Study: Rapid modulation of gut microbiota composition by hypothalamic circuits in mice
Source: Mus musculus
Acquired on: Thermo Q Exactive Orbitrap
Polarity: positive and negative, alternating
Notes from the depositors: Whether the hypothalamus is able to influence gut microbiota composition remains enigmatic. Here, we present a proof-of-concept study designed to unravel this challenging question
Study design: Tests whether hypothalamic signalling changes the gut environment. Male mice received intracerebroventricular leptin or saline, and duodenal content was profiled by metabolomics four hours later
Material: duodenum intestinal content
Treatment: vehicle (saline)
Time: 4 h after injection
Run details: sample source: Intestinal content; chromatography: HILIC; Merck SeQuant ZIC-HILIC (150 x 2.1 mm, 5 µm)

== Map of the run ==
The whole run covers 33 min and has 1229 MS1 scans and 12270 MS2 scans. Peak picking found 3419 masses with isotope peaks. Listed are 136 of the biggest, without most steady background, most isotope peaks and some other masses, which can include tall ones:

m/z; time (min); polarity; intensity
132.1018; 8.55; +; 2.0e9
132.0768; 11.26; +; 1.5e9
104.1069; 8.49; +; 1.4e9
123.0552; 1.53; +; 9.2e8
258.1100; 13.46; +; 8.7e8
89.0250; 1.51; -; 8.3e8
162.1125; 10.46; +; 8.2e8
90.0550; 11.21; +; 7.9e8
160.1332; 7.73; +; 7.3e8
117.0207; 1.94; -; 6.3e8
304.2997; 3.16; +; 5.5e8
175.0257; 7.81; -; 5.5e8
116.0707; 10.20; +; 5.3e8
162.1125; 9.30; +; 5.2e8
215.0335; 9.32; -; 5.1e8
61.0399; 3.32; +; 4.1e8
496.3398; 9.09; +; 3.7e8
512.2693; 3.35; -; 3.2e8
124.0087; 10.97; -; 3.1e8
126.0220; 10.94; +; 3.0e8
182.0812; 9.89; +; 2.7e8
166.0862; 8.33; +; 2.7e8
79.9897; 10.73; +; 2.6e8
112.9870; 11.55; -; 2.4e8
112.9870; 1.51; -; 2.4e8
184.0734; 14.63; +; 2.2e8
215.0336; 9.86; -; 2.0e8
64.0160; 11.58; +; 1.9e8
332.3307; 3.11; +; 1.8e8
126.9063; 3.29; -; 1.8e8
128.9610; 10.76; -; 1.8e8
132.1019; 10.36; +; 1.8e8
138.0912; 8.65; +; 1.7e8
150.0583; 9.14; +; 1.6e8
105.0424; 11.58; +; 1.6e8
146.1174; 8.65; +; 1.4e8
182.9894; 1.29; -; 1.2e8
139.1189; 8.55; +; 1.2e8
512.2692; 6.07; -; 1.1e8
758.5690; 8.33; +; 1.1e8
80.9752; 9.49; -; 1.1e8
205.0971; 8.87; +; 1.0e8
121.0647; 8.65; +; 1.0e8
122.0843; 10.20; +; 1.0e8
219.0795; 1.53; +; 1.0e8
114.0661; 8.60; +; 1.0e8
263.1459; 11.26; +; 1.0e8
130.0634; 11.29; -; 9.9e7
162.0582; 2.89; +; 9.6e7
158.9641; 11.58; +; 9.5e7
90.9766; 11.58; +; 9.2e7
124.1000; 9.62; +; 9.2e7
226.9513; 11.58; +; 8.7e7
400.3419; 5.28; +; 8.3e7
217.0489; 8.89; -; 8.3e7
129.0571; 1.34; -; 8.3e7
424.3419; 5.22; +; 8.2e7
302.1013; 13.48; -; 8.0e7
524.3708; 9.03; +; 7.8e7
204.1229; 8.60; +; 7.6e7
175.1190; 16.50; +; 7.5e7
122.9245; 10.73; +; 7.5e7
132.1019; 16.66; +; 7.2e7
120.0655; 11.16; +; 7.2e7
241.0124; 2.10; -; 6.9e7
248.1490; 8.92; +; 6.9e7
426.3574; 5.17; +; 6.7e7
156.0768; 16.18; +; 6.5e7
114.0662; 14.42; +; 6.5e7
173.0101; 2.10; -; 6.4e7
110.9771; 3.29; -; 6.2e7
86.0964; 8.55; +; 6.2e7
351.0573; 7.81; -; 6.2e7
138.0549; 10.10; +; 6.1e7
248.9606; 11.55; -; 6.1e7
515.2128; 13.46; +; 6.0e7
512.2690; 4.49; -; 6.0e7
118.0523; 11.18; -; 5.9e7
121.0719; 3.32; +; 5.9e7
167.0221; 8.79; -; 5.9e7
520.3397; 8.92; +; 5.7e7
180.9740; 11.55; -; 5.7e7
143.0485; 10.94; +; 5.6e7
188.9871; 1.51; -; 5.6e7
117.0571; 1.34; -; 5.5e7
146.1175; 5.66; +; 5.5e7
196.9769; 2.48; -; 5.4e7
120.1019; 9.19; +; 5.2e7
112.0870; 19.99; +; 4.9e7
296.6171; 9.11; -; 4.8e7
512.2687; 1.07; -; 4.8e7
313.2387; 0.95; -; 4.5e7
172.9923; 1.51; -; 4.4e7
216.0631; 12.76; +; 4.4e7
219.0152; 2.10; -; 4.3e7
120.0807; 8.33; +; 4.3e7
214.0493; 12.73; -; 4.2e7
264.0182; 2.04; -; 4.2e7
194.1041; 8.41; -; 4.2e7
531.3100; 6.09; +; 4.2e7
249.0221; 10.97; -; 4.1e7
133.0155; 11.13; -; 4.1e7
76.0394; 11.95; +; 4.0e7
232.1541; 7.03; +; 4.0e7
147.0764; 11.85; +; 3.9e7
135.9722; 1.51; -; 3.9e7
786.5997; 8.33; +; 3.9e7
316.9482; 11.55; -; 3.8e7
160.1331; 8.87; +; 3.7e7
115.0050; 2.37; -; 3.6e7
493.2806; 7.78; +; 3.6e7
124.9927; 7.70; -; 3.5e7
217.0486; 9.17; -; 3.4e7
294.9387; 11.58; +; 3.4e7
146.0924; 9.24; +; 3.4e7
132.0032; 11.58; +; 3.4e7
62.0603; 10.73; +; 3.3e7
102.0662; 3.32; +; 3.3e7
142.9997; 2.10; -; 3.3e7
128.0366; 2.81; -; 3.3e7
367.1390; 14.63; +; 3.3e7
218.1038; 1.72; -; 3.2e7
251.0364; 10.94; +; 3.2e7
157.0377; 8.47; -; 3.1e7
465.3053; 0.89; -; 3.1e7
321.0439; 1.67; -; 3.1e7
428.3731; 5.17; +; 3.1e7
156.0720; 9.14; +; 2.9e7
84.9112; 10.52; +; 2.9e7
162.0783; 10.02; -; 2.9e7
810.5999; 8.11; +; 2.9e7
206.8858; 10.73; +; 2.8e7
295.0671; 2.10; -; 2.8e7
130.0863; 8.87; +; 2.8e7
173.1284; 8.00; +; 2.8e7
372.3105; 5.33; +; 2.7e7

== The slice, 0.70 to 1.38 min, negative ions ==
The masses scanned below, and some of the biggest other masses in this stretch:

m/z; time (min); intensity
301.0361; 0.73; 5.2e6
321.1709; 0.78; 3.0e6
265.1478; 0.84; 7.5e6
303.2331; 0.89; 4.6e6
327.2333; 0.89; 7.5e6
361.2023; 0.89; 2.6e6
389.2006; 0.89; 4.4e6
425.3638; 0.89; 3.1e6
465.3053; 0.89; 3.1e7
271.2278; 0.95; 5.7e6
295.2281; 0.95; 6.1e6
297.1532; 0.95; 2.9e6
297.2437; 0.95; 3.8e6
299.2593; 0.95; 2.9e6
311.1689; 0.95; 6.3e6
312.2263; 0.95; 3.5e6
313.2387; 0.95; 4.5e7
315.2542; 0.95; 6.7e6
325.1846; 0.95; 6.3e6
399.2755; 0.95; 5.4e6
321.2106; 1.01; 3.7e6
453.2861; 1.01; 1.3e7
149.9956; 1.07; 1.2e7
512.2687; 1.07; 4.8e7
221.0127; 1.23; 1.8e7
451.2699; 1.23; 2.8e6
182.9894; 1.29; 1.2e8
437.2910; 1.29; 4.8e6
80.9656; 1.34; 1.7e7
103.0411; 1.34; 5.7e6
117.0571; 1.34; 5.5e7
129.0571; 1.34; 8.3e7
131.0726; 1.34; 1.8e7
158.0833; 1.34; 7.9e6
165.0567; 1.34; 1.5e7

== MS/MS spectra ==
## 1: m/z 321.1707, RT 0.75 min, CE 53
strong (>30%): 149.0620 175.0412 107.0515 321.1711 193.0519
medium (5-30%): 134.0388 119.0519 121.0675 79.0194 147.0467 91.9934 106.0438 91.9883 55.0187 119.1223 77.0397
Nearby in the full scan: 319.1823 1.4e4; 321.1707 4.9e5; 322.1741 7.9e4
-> Best ion formula, uncertain: C18H25O5-.

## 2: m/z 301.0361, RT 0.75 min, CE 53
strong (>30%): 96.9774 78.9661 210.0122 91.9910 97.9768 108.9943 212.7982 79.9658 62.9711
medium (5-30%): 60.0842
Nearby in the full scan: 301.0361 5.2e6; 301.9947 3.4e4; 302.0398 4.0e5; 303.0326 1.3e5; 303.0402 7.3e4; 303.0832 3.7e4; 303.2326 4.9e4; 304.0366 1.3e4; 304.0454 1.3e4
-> Likely inorganic or metal-containing ion. Confidence 0.65.

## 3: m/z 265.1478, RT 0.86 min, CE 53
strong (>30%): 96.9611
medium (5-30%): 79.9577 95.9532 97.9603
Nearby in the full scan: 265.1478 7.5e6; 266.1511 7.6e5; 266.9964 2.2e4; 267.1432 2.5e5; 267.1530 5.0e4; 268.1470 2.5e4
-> Likely inorganic or metal-containing ion. This scan alone may not settle the call. Confidence 0.78.

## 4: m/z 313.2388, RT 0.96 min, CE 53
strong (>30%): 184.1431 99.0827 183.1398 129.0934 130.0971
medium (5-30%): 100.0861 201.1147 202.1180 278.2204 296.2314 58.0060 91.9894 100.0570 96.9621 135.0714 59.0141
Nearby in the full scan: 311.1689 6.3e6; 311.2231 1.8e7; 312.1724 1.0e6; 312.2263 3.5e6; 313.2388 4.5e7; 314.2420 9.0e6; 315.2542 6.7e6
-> Best ion formula, uncertain: C18H33O4-. This scan alone may not settle the call. Some main peaks are unassigned, so the spectrum may be mixed.

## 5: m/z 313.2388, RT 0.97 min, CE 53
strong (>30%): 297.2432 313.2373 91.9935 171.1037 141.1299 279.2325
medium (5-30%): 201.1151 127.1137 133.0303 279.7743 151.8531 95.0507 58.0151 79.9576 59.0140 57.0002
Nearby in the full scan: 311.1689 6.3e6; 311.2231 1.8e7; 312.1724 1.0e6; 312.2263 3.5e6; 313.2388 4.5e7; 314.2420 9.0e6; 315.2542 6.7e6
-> C18H33O4-; most likely C18H34O4 as [M-H]-. No structure assigned.

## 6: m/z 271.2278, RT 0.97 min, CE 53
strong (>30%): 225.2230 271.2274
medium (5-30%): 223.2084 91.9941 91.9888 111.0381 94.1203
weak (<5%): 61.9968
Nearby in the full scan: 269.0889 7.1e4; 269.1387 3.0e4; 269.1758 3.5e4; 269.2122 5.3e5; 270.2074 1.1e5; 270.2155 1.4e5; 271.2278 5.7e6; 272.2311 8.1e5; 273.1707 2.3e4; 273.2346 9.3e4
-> Ion formula C16H31O3-; adduct and structure open. Confidence 1.00. Class: Fatty Acyls.
Fragment ions: 271.2274 precursor; 225.2230 C15H29O- loss of CH2O2

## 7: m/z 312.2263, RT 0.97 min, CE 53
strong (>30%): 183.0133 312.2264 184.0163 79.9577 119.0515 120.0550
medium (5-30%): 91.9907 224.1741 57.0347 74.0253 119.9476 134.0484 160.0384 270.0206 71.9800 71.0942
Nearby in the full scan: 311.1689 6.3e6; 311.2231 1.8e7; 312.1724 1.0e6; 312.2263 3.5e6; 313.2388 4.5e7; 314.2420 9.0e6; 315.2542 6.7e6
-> By mass alone: 74.0253 C2H4NO2-, 57.0347 C3H5O-.

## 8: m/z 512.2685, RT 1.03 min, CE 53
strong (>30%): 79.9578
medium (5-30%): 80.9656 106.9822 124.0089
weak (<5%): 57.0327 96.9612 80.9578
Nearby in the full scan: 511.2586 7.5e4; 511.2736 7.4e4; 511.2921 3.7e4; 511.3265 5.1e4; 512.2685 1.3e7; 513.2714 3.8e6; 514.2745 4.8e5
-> C26H42NO7S-; most likely C26H43NO7S as [M-H]-. No structure assigned. Confidence 0.99.
Fragment ions: 96.9612 HO4S-; 80.9656 HO3S-
Candidates for C26H43NO7S [M-H]-, with the chance of each: CC(C=CC(=O)NCCS(=O)(=O)O)C1CCC2C3C(O)C(O)C4CC(O)CCC4(C)C3CCC12C (9%); CC(CCC(=O)NCCS(=O)(=O)O)C1CCC2C3C(O)C=C4CC(O)CCC4(C)C3CC(O)C12C (in silico) (4%); not listed (87%)

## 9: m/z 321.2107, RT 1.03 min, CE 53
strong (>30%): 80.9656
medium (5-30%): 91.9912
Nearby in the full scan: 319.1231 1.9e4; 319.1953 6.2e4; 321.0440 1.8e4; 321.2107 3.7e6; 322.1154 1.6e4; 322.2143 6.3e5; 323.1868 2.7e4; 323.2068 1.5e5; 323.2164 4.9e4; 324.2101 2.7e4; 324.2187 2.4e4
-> Tentative formulas, best first: C16H33O4S- 0.81. If right, neutral C16H34O4S, [M-H]-.

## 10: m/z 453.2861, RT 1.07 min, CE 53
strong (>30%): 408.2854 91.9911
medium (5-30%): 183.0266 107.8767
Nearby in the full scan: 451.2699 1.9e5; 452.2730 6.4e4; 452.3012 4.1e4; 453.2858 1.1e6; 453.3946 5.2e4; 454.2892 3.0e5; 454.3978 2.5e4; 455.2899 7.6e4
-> Best ion formula, uncertain: C25H41O7-.

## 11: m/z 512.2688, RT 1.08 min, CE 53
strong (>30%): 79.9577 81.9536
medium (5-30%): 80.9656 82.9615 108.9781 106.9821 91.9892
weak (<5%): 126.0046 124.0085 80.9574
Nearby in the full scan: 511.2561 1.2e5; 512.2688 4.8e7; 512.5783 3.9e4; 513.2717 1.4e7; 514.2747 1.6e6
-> C26H42NO7S-; most likely C26H43NO7S as [M-H]-. No structure assigned. Confidence 0.92.
Fragment ions: 126.0046 CH4NO6-; 124.0085 C2H6NO3S-; 80.9656 HO3S-
Candidates for C26H43NO7S [M-H]-, with the chance of each: CC(C=CC(=O)NCCS(=O)(=O)O)C1CCC2C3C(O)C(O)C4CC(O)CCC4(C)C3CCC12C (15%); CC(CCC(=O)NCCS(=O)(=O)O)C1CCC2C3C(O)C=C4CC(O)CCC4(C)C3CC(O)C12C (in silico) (3%); not listed (82%)

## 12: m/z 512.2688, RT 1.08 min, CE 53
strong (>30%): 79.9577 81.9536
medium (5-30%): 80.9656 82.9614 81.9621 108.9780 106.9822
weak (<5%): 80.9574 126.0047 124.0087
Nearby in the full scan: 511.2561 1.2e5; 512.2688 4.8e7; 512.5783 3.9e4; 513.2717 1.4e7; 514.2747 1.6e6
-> C26H42NO7S-; most likely C26H43NO7S as [M-H]-. No structure assigned. Confidence 0.92.
Fragment ions: 80.9656 HO3S-
Candidates for C26H43NO7S [M-H]-, with the chance of each: CC(C=CC(=O)NCCS(=O)(=O)O)C1CCC2C3C(O)C(O)C4CC(O)CCC4(C)C3CCC12C (15%); CC(CCC(=O)NCCS(=O)(=O)O)C1CCC2C3C(O)C=C4CC(O)CCC4(C)C3CC(O)C12C (in silico) (3%); not listed (82%)

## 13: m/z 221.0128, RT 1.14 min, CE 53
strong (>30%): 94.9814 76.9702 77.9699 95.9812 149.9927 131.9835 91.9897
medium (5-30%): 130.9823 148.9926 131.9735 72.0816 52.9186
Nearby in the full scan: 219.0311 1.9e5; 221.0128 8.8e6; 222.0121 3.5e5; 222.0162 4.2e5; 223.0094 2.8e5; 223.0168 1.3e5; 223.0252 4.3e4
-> Likely inorganic or metal-containing ion. Confidence 0.80.

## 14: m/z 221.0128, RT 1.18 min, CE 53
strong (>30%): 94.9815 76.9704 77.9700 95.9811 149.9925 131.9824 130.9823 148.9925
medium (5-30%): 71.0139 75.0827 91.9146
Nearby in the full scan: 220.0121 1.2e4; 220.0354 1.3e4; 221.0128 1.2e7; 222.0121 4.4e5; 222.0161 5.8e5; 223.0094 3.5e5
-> Likely inorganic or metal-containing ion. Confidence 0.80.

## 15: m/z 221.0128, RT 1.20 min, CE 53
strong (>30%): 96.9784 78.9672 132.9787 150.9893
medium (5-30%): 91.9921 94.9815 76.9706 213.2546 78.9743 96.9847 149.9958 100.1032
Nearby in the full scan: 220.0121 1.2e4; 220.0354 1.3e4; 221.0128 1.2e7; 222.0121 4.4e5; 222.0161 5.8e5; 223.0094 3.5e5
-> Likely inorganic or metal-containing ion. Confidence 0.80.

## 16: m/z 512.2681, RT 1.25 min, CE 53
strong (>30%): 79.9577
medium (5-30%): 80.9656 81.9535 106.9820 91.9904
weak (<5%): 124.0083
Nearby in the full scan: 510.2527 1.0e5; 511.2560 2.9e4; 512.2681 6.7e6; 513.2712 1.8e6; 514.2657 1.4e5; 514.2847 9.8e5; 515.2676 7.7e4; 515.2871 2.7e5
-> C26H42NO7S-; most likely C26H43NO7S as [M-H]-. No structure assigned. Confidence 0.90.
Fragment ions: 80.9656 HO3S-
Candidates for C26H43NO7S [M-H]-, with the chance of each: CC(C=CC(=O)NCCS(=O)(=O)O)C1CCC2C3C(O)C(O)C4CC(O)CCC4(C)C3CCC12C (15%); CC(CCC(=O)NCCS(=O)(=O)O)C1CCC2C3C(O)C=C4CC(O)CCC4(C)C3CC(O)C12C (in silico) (3%); not listed (82%)

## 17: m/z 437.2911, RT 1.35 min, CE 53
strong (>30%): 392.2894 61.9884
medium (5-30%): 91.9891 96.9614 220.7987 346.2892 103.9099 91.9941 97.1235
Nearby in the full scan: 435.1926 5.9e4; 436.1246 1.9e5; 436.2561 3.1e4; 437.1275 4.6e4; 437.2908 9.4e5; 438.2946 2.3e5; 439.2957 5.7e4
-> Ion formula C25H41O6-; adduct and structure open. Another ion of the same compound would help confirm this.

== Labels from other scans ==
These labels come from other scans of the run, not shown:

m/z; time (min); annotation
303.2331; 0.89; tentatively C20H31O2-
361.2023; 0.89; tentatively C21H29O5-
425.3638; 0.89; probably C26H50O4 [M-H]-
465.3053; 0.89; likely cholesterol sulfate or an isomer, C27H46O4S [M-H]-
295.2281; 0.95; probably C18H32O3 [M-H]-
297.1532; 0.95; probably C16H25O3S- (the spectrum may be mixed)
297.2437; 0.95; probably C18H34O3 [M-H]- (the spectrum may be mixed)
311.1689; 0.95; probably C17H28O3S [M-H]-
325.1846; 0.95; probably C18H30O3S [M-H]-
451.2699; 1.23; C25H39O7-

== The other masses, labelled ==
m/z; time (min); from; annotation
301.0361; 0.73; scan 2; probably an inorganic or metal-containing ion
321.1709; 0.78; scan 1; tentatively C18H25O5-
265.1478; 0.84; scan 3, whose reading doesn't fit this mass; unknown
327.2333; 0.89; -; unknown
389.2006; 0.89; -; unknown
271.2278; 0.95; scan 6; C16H31O3-
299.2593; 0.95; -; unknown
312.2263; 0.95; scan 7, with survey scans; probably an isotope peak of 311.2231
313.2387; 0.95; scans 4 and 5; probably C18H34O4 [M-H]-
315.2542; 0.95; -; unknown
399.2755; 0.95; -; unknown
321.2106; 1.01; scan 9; unknown
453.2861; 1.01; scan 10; tentatively C25H41O7-
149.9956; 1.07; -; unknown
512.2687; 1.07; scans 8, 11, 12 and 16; probably C26H43NO7S [M-H]-
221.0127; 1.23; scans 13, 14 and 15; probably an inorganic or metal-containing ion
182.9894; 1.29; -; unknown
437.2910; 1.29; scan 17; probably C25H41O6-
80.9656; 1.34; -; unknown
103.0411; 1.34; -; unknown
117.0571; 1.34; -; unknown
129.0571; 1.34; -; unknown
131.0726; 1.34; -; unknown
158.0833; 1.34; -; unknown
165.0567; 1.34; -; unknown